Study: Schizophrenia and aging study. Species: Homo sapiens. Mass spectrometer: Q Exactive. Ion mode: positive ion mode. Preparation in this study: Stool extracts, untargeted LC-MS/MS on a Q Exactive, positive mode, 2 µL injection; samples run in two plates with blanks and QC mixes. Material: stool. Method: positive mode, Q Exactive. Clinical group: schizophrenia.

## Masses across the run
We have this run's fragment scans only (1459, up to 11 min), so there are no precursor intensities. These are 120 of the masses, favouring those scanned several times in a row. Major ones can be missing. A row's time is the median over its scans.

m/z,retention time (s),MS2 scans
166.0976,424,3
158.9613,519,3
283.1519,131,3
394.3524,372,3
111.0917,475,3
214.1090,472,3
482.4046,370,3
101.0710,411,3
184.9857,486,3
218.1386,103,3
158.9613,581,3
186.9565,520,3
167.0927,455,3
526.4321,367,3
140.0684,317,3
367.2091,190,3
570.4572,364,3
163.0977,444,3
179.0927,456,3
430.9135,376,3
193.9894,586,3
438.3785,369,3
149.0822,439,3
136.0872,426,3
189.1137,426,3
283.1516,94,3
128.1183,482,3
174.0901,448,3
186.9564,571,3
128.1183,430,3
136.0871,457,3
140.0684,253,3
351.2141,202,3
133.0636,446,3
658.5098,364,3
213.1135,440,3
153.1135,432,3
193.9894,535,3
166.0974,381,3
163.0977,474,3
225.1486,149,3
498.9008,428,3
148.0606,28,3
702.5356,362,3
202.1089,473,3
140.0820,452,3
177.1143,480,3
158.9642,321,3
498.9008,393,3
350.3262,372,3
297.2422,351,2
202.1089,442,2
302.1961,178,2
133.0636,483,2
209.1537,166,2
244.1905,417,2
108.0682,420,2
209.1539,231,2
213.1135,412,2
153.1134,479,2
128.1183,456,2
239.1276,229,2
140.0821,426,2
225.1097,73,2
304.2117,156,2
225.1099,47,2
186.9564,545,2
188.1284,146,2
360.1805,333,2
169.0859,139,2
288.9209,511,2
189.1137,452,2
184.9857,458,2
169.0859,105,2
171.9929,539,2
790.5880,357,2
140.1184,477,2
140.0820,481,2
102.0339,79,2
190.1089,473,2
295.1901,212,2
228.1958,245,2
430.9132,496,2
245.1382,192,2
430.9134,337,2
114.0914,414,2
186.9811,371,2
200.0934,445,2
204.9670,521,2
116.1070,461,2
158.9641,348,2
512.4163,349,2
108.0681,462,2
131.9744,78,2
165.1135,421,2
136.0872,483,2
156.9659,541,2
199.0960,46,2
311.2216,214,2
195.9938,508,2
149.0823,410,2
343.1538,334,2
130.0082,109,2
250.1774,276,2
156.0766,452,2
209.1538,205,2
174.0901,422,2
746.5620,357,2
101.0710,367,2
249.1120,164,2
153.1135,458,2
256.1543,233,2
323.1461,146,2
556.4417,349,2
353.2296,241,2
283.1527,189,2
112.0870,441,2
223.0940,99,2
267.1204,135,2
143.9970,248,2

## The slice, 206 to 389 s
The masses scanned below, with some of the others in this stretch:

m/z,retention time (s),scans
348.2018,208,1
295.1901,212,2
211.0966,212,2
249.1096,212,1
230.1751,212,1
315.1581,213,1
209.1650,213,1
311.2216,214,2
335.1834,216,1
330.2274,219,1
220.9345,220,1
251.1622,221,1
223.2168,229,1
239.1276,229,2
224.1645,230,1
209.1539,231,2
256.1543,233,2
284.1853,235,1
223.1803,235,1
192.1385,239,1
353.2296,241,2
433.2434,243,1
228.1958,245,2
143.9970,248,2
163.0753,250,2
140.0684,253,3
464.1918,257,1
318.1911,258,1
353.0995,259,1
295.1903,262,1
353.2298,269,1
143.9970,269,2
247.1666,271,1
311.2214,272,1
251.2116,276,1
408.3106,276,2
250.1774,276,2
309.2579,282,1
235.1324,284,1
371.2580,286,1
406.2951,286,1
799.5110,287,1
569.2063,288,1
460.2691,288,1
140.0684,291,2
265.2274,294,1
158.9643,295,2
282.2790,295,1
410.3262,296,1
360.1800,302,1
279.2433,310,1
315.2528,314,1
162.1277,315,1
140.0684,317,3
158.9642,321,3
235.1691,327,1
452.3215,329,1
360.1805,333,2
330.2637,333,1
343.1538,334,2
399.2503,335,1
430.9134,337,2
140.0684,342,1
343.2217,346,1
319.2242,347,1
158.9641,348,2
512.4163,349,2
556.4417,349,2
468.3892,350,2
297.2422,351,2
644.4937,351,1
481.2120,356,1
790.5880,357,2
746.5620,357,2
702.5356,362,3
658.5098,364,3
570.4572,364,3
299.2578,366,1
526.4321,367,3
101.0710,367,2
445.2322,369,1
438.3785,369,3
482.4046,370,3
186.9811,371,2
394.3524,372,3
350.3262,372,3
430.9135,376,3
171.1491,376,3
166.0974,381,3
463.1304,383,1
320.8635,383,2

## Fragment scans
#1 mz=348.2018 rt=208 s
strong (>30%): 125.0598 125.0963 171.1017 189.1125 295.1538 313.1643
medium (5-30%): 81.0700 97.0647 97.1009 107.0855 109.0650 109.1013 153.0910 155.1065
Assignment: Likely formula C16H26O7 ([M+NH4]+, ion C16H30NO7+).
Peak assignments:
- 313.1643 = C16H25O6+ (H2O + NH3 lost)
- 295.1538 = C16H23O5+ (2 H2O + NH3 lost)
- 189.1125 = C9H17O4+ (C7H13NO3 lost)
- 171.1017 = C9H15O3+ (C7H15NO4 lost)
- 155.1065 = C9H15O2+ (C7H15NO5 lost)
- 153.0910 = C9H13O2+ (C7H17NO5 lost)
- 125.0963 = C8H13O+
- 125.0598 = C7H9O2+
- 109.1013 = C8H13+
- 109.0650 = C7H9O+
- 107.0855 = C8H11+
- 97.1009 = C7H13+
- 97.0647 = C6H9O+
- 81.0700 = C6H9+
Possible structures for C16H26O7 [M+NH4]+ (probability):
- O=C(O)CCCCCCCC(=O)OC(=O)CCCCCC(=O)O (in silico): 11%
- something else: 89%

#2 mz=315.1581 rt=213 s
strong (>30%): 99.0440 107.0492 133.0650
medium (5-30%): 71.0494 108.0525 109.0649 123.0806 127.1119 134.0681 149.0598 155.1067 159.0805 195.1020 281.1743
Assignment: [M+H]+ of C19H22O4; probably Platyphyllonol, O=C(CCc1ccc(O)cc1)CC(O)CCc1ccc(O)cc1 or a near isomer.
Peak assignments:
- 195.1020 = C11H15O3+ (C8H8O lost)
- 159.0805 = C11H11O+ (C8H12O3 lost)
- 155.1067 = C9H15O2+ (C10H8O2 lost)
- 149.0598 = C9H9O2+ (C10H14O2 lost)
- 133.0650 = C9H9O+ (C10H14O3 lost)
- 127.1119 = C8H15O+ (C11H8O3 lost)
- 123.0806 = C8H11O+ (C11H12O3 lost)
- 109.0649 = C7H9O+
- 107.0492 = C7H7O+
- 99.0440 = C5H7O2+
- 71.0494 = C4H7O+
Possible structures for C19H22O4 [M+H]+ (probability):
- Platyphyllonol, O=C(CCc1ccc(O)cc1)CC(O)CCc1ccc(O)cc1: 36%
- something else: 64%

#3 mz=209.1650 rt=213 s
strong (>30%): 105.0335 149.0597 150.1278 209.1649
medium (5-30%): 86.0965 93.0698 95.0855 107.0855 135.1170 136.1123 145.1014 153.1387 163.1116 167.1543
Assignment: Likely formula C12H20N2O ([M+H]+, ion C12H21N2O+). This scan alone may not settle the call.
Peak assignments:
- 209.1649 = C12H21N2O+ (precursor)
- 167.1543 = C10H19N2+ (C2H2O lost)
- 163.1116 = C11H15O+ (CH6N2 lost)
- 153.1387 = C9H17N2+ (C3H4O lost)
- 150.1278 = C10H16N+ (C2H5NO lost)
- 145.1014 = C11H13+
- 136.1123 = C9H14N+ (C3H7NO lost)
- 135.1170 = C10H15+ (C2H6N2O lost)
- 107.0855 = C8H11+ (C4H10N2O lost)
- 105.0335 = C7H5O+
- 95.0855 = C7H11+ (C5H10N2O lost)
- 93.0698 = C7H9+ (C5H12N2O lost)
- 86.0965 = C5H12N+ (C7H9NO lost)

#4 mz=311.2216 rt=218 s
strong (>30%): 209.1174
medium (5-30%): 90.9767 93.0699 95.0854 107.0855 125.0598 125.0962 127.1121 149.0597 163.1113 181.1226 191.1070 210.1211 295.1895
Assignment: Likely formula C18H30O4 ([M+H]+, ion C18H31O4+).
Peak assignments:
- 295.1895 = C17H27O4+ (CH4 lost)
- 209.1174 = C12H17O3+ (C6H14O lost)
- 181.1226 = C11H17O2+ (C7H14O2 lost)
- 163.1113 = C11H15O+ (C7H16O3 lost)
- 149.0597 = C9H9O2+
- 127.1121 = C8H15O+ (C10H16O3 lost)
- 125.0962 = C8H13O+ (C10H18O3 lost)
- 125.0598 = C7H9O2+ (C11H22O2 lost)
- 107.0855 = C8H11+
- 95.0854 = C7H11+
- 93.0699 = C7H9+

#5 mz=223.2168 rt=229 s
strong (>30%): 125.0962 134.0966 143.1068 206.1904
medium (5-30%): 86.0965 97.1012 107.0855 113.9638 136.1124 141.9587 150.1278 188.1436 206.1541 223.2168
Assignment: Best ion formula, uncertain: C14H27N2+. This spectrum alone may not be enough to confirm it. Some main peaks are unassigned, so the spectrum may be mixed.

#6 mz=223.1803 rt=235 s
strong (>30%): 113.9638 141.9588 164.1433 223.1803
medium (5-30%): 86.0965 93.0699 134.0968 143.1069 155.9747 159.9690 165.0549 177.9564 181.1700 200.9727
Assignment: Best ion formula, uncertain: C13H23N2O+. This scan alone may not settle the call. Some main peaks are unassigned, so the spectrum may be mixed.

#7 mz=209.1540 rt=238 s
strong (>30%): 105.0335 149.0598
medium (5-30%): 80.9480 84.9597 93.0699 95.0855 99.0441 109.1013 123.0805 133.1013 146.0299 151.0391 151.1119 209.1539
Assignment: Best ion formula, uncertain: C13H21O2+.
Peak assignments:
- 209.1539 = C13H21O2+ (precursor)
- 151.1119 = C10H15O+ (C3H6O lost)
- 133.1013 = C10H13+ (C3H8O2 lost)
- 123.0805 = C8H11O+ (C5H10O lost)
- 109.1013 = C8H13+ (C5H8O2 lost)
- 105.0335 = C7H5O+
- 99.0441 = C5H7O2+ (C8H14 lost)
- 95.0855 = C7H11+ (C6H10O2 lost)
- 93.0699 = C7H9+ (C6H12O2 lost)

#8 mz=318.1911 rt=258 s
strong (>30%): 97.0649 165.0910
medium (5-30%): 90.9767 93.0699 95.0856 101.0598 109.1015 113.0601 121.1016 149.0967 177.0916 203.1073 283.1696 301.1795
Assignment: Likely formula C15H24O6 ([M+NH4]+, ion C15H28NO6+). This scan alone may not settle the call.
Peak assignments:
- 203.1073 = C13H15O2+
- 165.0910 = C10H13O2+
- 149.0967 = C10H13O+
- 121.1016 = C9H13+ (C6H15NO6 lost)
- 113.0601 = C6H9O2+
- 109.1015 = C8H13+
- 101.0598 = C5H9O2+
- 97.0649 = C6H9O+
- 95.0856 = C7H11+
- 93.0699 = C7H9+

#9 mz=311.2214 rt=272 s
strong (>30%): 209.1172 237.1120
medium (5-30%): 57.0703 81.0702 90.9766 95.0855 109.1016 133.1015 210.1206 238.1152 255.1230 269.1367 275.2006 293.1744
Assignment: Best ion formula, uncertain: C18H31O4+.
Peak assignments:
- 275.2006 = C18H27O2+ (2 H2O lost)
- 209.1172 = C12H17O3+ (C6H14O lost)
- 133.1015 = C10H13+ (C8H18O4 lost)
- 109.1016 = C8H13+
- 95.0855 = C7H11+
- 81.0702 = C6H9+
- 57.0703 = C4H9+

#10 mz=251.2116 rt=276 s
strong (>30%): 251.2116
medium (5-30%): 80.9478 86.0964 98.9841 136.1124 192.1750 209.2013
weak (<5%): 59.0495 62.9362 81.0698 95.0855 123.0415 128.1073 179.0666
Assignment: Likely formula C15H26N2O ([M+H]+, ion C15H27N2O+). This scan alone may not settle the call.
Peak assignments:
- 251.2116 = C15H27N2O+ (precursor)
- 209.2013 = C13H25N2+ (C2H2O lost)
- 192.1750 = C13H22N+ (C2H5NO lost)
- 136.1124 = C9H14N+ (C6H13NO lost)
- 128.1073 = C7H14NO+ (C8H13N lost)
- 95.0855 = C7H11+ (C8H16N2O lost)
- 86.0964 = C5H12N+ (C10H15NO lost)
- 81.0698 = C6H9+ (C9H18N2O lost)
- 59.0495 = C3H7O+ (C12H20N2 lost)

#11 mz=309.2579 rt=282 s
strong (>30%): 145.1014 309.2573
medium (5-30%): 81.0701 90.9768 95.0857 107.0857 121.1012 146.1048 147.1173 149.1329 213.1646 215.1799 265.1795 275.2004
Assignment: Best ion formula, uncertain: C23H33+.
Peak assignments:
- 309.2573 = C23H33+ (precursor)
- 215.1799 = C16H23+ (C7H10 lost)
- 213.1646 = C16H21+ (C7H12 lost)
- 149.1329 = C11H17+ (C12H16 lost)
- 147.1173 = C11H15+ (C12H18 lost)
- 145.1014 = C11H13+ (C12H20 lost)
- 121.1012 = C9H13+ (C14H20 lost)
- 107.0857 = C8H11+
- 95.0857 = C7H11+
- 81.0701 = C6H9+

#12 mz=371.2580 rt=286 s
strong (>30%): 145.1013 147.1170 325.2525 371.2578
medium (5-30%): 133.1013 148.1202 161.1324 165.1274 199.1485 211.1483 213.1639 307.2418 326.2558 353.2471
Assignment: The ion is C24H35O3+.
Peak assignments:
- 371.2578 = C24H35O3+ (precursor)
- 353.2471 = C24H33O2+ (H2O lost)
- 325.2525 = C23H33O+ (CH2O2 lost)
- 307.2418 = C23H31+ (CH2O2 + H2O lost)
- 213.1639 = C16H21+ (C8H14O3 lost)
- 211.1483 = C16H19+ (C8H16O3 lost)
- 199.1485 = C15H19+ (C9H16O3 lost)
- 165.1274 = C11H17O+
- 161.1324 = C12H17+
- 147.1170 = C11H15+
- 145.1013 = C11H13+
- 133.1013 = C10H13+

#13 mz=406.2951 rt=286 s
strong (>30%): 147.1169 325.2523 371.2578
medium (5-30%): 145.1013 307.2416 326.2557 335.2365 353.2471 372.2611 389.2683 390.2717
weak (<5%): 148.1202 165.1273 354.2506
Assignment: Likely formula C24H36O4 ([M+NH4]+, ion C24H40NO4+).
Peak assignments:
- 389.2683 = C24H37O4+ (NH3 lost)
- 371.2578 = C24H35O3+ (H2O + NH3 lost)
- 353.2471 = C24H33O2+ (2 H2O + NH3 lost)
- 335.2365 = C24H31O+
- 325.2523 = C23H33O+
- 307.2416 = C23H31+
- 165.1273 = C11H17O+
- 147.1169 = C11H15+
- 145.1013 = C11H13+
Possible structures for C24H36O4 [M+NH4]+ (probability):
- 3,12-Diketocholanic acid, CC(CCC(=O)O)C1CCC2C3CCC4CC(=O)CCC4(C)C3CC(=O)C12C: 45%
- 3,7-Diketocholanic acid, CC(CCC(=O)O)C1CCC2C3C(=O)CC4CC(=O)CCC4(C)C3CCC12C: 7%
- something else: 48%

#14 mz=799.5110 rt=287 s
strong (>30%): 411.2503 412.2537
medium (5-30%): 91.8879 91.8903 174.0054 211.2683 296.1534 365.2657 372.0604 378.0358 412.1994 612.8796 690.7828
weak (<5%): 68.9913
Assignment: Appears at about the same time as scan 13, and the two masses fit one molecule, C24H36O4, as [M+NH4]+ there and [2M+Na]+ here. The ion is then C48H72NaO8+.
Peak assignments:
- 411.2503 = C24H36NaO4+
- 365.2657 = C20H38NaO4+

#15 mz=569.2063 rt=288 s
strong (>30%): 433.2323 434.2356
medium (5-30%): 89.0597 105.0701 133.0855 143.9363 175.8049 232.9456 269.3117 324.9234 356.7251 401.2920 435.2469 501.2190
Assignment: Fragments with one fitting formula: 105.0701 C8H9+, 89.0597 C4H9O2+. No confident formula. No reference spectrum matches.

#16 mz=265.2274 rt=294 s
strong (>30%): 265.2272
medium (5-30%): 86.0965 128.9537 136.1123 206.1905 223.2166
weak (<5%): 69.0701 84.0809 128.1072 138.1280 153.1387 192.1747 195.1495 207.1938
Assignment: Best ion formula, uncertain: C16H29N2O+.
Peak assignments:
- 265.2272 = C16H29N2O+ (precursor)
- 223.2166 = C14H27N2+ (C2H2O lost)
- 206.1905 = C14H24N+ (C2H5NO lost)
- 195.1495 = C11H19N2O+ (C5H10 lost)
- 192.1747 = C13H22N+ (C3H7NO lost)
- 153.1387 = C9H17N2+ (C7H12O lost)
- 138.1280 = C9H16N+ (C7H13NO lost)
- 136.1123 = C9H14N+ (C7H15NO lost)
- 128.1072 = C7H14NO+ (C9H15N lost)
- 86.0965 = C5H12N+ (C11H17NO lost)
- 84.0809 = C5H10N+ (C11H19NO lost)
- 69.0701 = C5H9+ (C11H20N2O lost)

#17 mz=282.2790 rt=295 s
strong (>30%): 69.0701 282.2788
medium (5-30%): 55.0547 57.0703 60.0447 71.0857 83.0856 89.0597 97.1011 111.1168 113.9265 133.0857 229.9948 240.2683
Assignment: The ion is C18H36NO+.
Peak assignments:
- 282.2788 = C18H36NO+ (precursor)
- 240.2683 = C16H34N+ (C2H2O lost)
- 111.1168 = C8H15+ (C10H21NO lost)
- 97.1011 = C7H13+ (C11H23NO lost)
- 83.0856 = C6H11+ (C12H25NO lost)
- 71.0857 = C5H11+
- 69.0701 = C5H9+
- 60.0447 = C2H6NO+
- 57.0703 = C4H9+
- 55.0547 = C4H7+
Possible structures (probability):
- CCCCCCC=CCCCCCCCCNC(C)=O as [M+H]+ (in silico): 8%
- N-[(2S,3R)-3-hydroxyhexadecan-2-yl]acetamide, CCCCCCCCCCCCCC(O)C(C)NC(C)=O as [M+H-H2O]+: 4%
- something else: 88%

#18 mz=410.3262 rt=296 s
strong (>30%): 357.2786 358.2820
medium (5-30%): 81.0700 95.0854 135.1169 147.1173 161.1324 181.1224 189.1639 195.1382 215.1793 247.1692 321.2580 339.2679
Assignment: Putatively Deoxycholic acid (C24H40O4, [M+NH4]+): CC(CCC(=O)O)C1CCC2C3CCC4CC(O)CCC4(C)C3CC(O)C12C Alternative with the same formula: ChenoDeoxyCholic acid (CC(CCC(=O)O)C1CCC2C3C(O)CC4CC(O)CCC4(C)C3CCC12C).
Peak assignments:
- 357.2786 = C24H37O2+ (2 H2O + NH3 lost)
- 339.2679 = C24H35O+
- 321.2580 = C24H33+
- 215.1793 = C16H23+
- 195.1382 = C12H19O2+
- 189.1639 = C14H21+
- 181.1224 = C11H17O2+
- 161.1324 = C12H17+
- 147.1173 = C11H15+
- 135.1169 = C10H15+
- 95.0854 = C7H11+
- 81.0700 = C6H9+

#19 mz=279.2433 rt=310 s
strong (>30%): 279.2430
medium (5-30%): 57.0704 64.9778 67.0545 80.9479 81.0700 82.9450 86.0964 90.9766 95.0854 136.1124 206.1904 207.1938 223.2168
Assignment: Fragments with one fitting formula: 136.1124 C9H14N+, 95.0854 C7H11+, 86.0964 C5H12N+, 81.0700 C6H9+, 67.0545 C5H7+, 57.0704 C4H9+. No confident formula. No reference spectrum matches.

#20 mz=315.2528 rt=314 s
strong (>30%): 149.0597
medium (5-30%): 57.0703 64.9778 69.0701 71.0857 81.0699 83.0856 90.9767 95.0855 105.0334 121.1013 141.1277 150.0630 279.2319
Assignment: The ion is C18H35O4+.

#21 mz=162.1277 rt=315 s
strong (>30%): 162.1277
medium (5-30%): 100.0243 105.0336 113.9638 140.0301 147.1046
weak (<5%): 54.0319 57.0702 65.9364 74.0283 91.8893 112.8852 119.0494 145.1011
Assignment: Neutral losses: NH3 to 145.1011. Fragments with one fitting formula: 145.1011 C11H13+, 57.0702 C4H9+. No confident formula. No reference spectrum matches.

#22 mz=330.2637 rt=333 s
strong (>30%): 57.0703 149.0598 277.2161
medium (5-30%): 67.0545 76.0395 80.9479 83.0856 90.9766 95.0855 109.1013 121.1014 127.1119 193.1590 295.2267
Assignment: The ion is C18H36NO4+.
Peak assignments:
- 295.2267 = C18H31O3+ (H2O + NH3 lost)
- 277.2161 = C18H29O2+ (2 H2O + NH3 lost)
- 149.0598 = C9H9O2+
- 127.1119 = C8H15O+
- 121.1014 = C9H13+
- 109.1013 = C8H13+
- 95.0855 = C7H11+
- 83.0856 = C6H11+
- 76.0395 = C2H6NO2+
- 67.0545 = C5H7+
- 57.0703 = C4H9+

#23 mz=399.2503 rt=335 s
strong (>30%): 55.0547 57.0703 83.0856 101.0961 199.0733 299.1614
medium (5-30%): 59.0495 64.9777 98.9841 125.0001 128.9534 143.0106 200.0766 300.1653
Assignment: The ion is C18H40O7P+.
Peak assignments:
- 299.1614 = C12H28O6P+ (C6H12O lost)
- 199.0733 = C6H16O5P+
- 143.0106 = C2H8O5P+
- 125.0001 = C2H6O4P+
- 101.0961 = C6H13O+
- 98.9841 = H4O4P+
- 83.0856 = C6H11+
- 59.0495 = C3H7O+
- 57.0703 = C4H9+
- 55.0547 = C4H7+

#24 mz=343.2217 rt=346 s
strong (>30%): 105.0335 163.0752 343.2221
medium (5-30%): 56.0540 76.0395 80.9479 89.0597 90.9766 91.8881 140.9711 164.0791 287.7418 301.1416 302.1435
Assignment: Fragments with one fitting formula: 89.0597 C4H9O2+, 76.0395 C2H6NO2+. No confident formula. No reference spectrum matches.

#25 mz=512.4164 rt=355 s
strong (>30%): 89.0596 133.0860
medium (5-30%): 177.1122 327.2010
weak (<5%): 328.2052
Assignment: Likely formula C26H54O8 ([M+NH4]+, ion C26H58NO8+).
Peak assignments:
- 327.2010 = C14H31O8+ (C12H27N lost)
- 177.1122 = C8H17O4+
- 133.0860 = C6H13O3+
- 89.0596 = C4H9O2+

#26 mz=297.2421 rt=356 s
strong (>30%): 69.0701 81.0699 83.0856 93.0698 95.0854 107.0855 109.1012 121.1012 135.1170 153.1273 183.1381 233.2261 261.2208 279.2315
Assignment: The ion is C18H33O3+.
Peak assignments:
- 279.2315 = C18H31O2+ (H2O lost)
- 261.2208 = C18H29O+ (2 H2O lost)
- 233.2261 = C17H29+ (CH2O2 + H2O lost)
- 183.1381 = C11H19O2+ (C7H14O lost)
- 153.1273 = C10H17O+ (C8H16O2 lost)
- 135.1170 = C10H15+ (C8H18O3 lost)
- 121.1012 = C9H13+ (C9H20O3 lost)
- 109.1012 = C8H13+ (C10H20O3 lost)
- 107.0855 = C8H11+ (C10H22O3 lost)
- 95.0854 = C7H11+
- 93.0698 = C7H9+
- 83.0856 = C6H11+
- 81.0699 = C6H9+
- 69.0701 = C5H9+

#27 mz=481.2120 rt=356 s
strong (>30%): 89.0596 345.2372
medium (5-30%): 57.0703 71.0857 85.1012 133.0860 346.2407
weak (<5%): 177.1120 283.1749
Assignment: Fragments with one fitting formula: 133.0860 C6H13O3+, 89.0596 C4H9O2+, 85.1012 C6H13+, 71.0857 C5H11+, 57.0703 C4H9+. No confident formula. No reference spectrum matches.

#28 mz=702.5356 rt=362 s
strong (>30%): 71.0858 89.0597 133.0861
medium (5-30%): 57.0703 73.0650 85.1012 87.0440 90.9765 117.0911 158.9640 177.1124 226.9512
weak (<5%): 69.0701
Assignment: Likely formula C35H72O12 ([M+NH4]+, ion C35H76NO12+).
Peak assignments:
- 177.1124 = C8H17O4+
- 133.0861 = C6H13O3+
- 117.0911 = C6H13O2+
- 89.0597 = C4H9O2+
- 87.0440 = C4H7O2+
- 85.1012 = C6H13+
- 73.0650 = C4H9O+
- 71.0858 = C5H11+
- 69.0701 = C5H9+
- 57.0703 = C4H9+

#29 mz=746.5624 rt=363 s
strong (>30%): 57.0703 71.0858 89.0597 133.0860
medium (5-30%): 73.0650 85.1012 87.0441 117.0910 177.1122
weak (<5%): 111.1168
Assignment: Likely formula C37H76O13 ([M+NH4]+, ion C37H80NO13+).
Peak assignments:
- 177.1122 = C8H17O4+
- 133.0860 = C6H13O3+
- 117.0910 = C6H13O2+
- 111.1168 = C8H15+
- 89.0597 = C4H9O2+
- 87.0441 = C4H7O2+
- 85.1012 = C6H13+
- 73.0650 = C4H9O+
- 71.0858 = C5H11+
- 57.0703 = C4H9+

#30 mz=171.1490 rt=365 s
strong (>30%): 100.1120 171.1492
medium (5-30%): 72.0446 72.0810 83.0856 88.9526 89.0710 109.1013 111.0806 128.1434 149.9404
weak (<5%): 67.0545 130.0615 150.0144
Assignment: Likely formula C9H18N2O ([M+H]+, ion C9H19N2O+).
Peak assignments:
- 171.1492 = C9H19N2O+ (precursor)
- 128.1434 = C8H18N+ (HNCO lost)
- 111.0806 = C7H11O+ (C2H8N2 lost)
- 109.1013 = C8H13+ (CH6N2O lost)
- 100.1120 = C6H14N+ (C3H5NO lost)
- 89.0710 = C3H9N2O+ (C6H10 lost)
- 83.0856 = C6H11+ (C3H8N2O lost)
- 72.0810 = C4H10N+ (C5H9NO lost)
- 72.0446 = C3H6NO+ (C6H13N lost)
- 67.0545 = C5H7+ (C4H12N2O lost)
Possible structures for C9H18N2O [M+H]+ (probability):
- 2-amino-N-cyclohexylpropanamide, CC(N)C(=O)NC1CCCCC1: 21%
- something else: 79%

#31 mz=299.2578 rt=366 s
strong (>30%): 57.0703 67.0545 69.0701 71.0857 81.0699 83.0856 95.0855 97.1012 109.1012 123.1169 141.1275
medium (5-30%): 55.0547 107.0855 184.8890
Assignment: The ion is C18H35O3+. Likely class: Fatty Acyls.
Peak assignments:
- 141.1275 = C9H17O+ (C9H18O2 lost)
- 123.1169 = C9H15+ (C9H20O3 lost)
- 109.1012 = C8H13+ (C10H22O3 lost)
- 107.0855 = C8H11+
- 97.1012 = C7H13+
- 95.0855 = C7H11+
- 83.0856 = C6H11+
- 81.0699 = C6H9+
- 71.0857 = C5H11+
- 69.0701 = C5H9+
- 67.0545 = C5H7+
- 57.0703 = C4H9+
- 55.0547 = C4H7+

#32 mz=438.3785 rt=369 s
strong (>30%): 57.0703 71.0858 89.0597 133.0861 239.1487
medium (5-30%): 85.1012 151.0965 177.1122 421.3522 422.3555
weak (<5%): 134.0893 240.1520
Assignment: Likely formula C23H48O6 ([M+NH4]+, ion C23H52NO6+).
Peak assignments:
- 421.3522 = C23H49O6+ (NH3 lost)
- 239.1487 = C10H23O6+ (C13H29N lost)
- 151.0965 = C6H15O4+
- 85.1012 = C6H13+
- 71.0858 = C5H11+
- 57.0703 = C4H9+

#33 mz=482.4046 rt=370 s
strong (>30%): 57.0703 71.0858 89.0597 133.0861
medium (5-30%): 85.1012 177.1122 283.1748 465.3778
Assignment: Likely formula C25H52O7 ([M+NH4]+, ion C25H56NO7+). Likely class: Organooxygen compounds.
Peak assignments:
- 465.3778 = C25H53O7+ (NH3 lost)
- 283.1748 = C12H27O7+ (C13H29N lost)
- 85.1012 = C6H13+
- 71.0858 = C5H11+
- 57.0703 = C4H9+

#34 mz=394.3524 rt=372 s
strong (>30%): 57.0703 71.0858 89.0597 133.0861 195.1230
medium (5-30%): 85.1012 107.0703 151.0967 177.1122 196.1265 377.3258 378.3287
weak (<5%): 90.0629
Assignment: Likely formula C21H44O5 ([M+NH4]+, ion C21H48NO5+).
Peak assignments:
- 377.3258 = C21H45O5+ (NH3 lost)
- 195.1230 = C8H19O5+ (C13H29N lost)
- 151.0967 = C6H15O4+
- 107.0703 = C4H11O3+
- 85.1012 = C6H13+
- 71.0858 = C5H11+
- 57.0703 = C4H9+

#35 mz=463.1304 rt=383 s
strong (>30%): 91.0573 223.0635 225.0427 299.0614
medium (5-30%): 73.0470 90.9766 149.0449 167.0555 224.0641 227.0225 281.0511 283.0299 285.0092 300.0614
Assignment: Fragments with one fitting formula: 149.0449 C5H9O5+. No confident formula. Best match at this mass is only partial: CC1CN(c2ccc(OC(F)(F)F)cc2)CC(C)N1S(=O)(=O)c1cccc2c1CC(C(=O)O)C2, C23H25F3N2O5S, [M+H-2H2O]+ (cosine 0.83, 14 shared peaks).

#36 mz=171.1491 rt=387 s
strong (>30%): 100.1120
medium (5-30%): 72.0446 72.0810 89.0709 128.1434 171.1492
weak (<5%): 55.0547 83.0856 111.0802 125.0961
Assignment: Likely formula C9H18N2O ([M+H]+, ion C9H19N2O+).
Peak assignments:
- 171.1492 = C9H19N2O+ (precursor)
- 128.1434 = C8H18N+ (HNCO lost)
- 125.0961 = C8H13O+ (CH6N2 lost)
- 111.0802 = C7H11O+ (C2H8N2 lost)
- 100.1120 = C6H14N+ (C3H5NO lost)
- 89.0709 = C3H9N2O+ (C6H10 lost)
- 83.0856 = C6H11+ (C3H8N2O lost)
- 72.0810 = C4H10N+ (C5H9NO lost)
- 72.0446 = C3H6NO+ (C6H13N lost)
- 55.0547 = C4H7+ (C5H12N2O lost)
Possible structures for C9H18N2O [M+H]+ (probability):
- 3-amino-N-cyclohexylpropanamide, NCCC(=O)NC1CCCCC1: 4%
- 1-Cyclohexyl-3-ethylurea, CCNC(=O)NC1CCCCC1: 4%
- 2-amino-N-cyclohexylpropanamide, CC(N)C(=O)NC1CCCCC1: 3%
- something else: 89%

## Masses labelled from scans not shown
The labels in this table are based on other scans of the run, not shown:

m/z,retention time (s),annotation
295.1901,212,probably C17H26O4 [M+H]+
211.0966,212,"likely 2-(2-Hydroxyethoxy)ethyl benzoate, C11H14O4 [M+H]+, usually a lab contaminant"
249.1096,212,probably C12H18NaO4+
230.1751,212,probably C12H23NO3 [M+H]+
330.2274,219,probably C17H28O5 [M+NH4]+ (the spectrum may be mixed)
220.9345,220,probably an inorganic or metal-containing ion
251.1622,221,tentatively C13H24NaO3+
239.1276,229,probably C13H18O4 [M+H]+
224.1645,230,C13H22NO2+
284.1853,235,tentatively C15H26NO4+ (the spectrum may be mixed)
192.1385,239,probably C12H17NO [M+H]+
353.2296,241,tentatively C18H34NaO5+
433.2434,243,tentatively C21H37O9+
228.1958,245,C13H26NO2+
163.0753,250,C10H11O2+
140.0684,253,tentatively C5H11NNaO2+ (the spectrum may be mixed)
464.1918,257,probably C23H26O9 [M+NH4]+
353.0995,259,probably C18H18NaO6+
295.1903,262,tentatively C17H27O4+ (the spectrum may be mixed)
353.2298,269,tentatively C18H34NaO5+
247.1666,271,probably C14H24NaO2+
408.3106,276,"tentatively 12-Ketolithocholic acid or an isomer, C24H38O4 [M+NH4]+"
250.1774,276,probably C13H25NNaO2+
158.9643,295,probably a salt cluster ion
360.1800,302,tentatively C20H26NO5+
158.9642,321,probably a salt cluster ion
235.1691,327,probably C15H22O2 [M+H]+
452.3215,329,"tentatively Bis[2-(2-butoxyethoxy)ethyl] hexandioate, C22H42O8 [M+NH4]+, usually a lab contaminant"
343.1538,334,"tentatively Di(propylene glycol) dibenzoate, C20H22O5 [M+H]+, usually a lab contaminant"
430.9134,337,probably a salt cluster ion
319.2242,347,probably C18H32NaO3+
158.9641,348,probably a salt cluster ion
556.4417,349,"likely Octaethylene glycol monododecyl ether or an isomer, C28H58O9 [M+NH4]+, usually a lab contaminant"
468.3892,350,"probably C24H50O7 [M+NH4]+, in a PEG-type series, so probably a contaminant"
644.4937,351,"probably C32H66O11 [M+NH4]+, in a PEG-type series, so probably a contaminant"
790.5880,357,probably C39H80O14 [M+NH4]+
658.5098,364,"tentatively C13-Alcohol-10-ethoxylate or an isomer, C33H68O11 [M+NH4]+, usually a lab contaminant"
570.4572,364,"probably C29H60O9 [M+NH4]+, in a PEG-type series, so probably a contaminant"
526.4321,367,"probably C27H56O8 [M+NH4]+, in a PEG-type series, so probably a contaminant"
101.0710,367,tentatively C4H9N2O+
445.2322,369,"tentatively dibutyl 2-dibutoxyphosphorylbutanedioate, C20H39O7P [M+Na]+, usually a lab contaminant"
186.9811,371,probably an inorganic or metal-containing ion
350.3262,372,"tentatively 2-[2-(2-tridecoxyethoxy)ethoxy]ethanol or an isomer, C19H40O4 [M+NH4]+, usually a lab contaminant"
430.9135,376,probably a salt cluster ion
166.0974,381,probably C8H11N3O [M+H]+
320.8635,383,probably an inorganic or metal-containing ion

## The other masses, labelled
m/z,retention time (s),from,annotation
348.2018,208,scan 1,probably C16H26O7 [M+NH4]+
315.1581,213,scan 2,"likely Platyphyllonol or an isomer, C19H22O4 [M+H]+"
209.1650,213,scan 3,probably C12H20N2O [M+H]+
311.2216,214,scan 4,probably C18H30O4 [M+H]+
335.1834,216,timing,probably [M+Na]+ of the molecule that gives 330.2274 (C17H28O5)
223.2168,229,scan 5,tentatively C14H27N2+ (the spectrum may be mixed)
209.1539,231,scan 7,tentatively C13H21O2+
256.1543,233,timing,probably [M+NH4]+ of the molecule that gives 239.1276 (C13H18O4)
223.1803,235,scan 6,tentatively C13H23N2O+ (the spectrum may be mixed)
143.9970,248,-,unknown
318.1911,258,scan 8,probably C15H24O6 [M+NH4]+
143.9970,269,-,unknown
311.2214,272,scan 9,tentatively C18H31O4+
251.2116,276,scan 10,probably C15H26N2O [M+H]+
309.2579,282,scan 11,tentatively C23H33+
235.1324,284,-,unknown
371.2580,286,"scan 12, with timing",probably [M+H-H2O]+ of the molecule that gives 406.2951 (C24H36O4)
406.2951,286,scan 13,probably C24H36O4 [M+NH4]+
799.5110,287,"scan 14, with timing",probably [2M+Na]+ of the molecule that gives 406.2951 (C24H36O4)
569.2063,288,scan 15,unknown
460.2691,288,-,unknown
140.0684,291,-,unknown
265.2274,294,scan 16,tentatively C16H29N2O+
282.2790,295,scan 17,C18H36NO+
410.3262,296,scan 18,"putatively Deoxycholic acid or an isomer, C24H40O4 [M+NH4]+"
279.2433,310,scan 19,unknown
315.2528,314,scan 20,probably C18H35O4+
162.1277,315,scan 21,unknown
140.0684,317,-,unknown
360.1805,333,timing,"probably [M+NH4]+ of the molecule that gives 343.1538 (tentatively Di(propylene glycol) dibenzoate), usually a lab contaminant"
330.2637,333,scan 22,C18H36NO4+
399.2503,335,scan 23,C18H40O7P+
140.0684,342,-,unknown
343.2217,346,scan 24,unknown
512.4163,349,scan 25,"probably C26H54O8 [M+NH4]+, in a PEG-type series, so probably a contaminant"
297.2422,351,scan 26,C18H33O3+
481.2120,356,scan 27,unknown
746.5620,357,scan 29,probably C37H76O13 [M+NH4]+
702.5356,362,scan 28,probably C35H72O12 [M+NH4]+
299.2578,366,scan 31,C18H35O3+
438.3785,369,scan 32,"probably C23H48O6 [M+NH4]+, in a PEG-type series, so probably a contaminant"
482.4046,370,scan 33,"probably C25H52O7 [M+NH4]+, in a PEG-type series, so probably a contaminant"
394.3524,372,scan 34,"probably C21H44O5 [M+NH4]+, in a PEG-type series, so probably a contaminant"
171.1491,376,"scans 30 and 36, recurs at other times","probably C9H18N2O [M+H]+ (perhaps background, or a peak's tail)"
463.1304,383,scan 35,unknown

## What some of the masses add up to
- At 219 s, 2 masses probably come from one molecule, C17H28O5: 330.2274 [M+NH4]+ and 335.1834 [M+Na]+.
- At 229 s, 2 masses probably come from one molecule, C13H18O4: 239.1276 [M+H]+ and 256.1543 [M+NH4]+.
- At 286 s, 3 masses probably come from one molecule, C24H36O4: 406.2951 [M+NH4]+, 371.2580 [M+H-H2O]+ and 799.5110 [2M+Na]+.
- At 334 s, 2 masses probably come from one molecule, tentatively Di(propylene glycol) dibenzoate (C20H22O5), usually a lab contaminant: 343.1538 [M+H]+ and 360.1805 [M+NH4]+.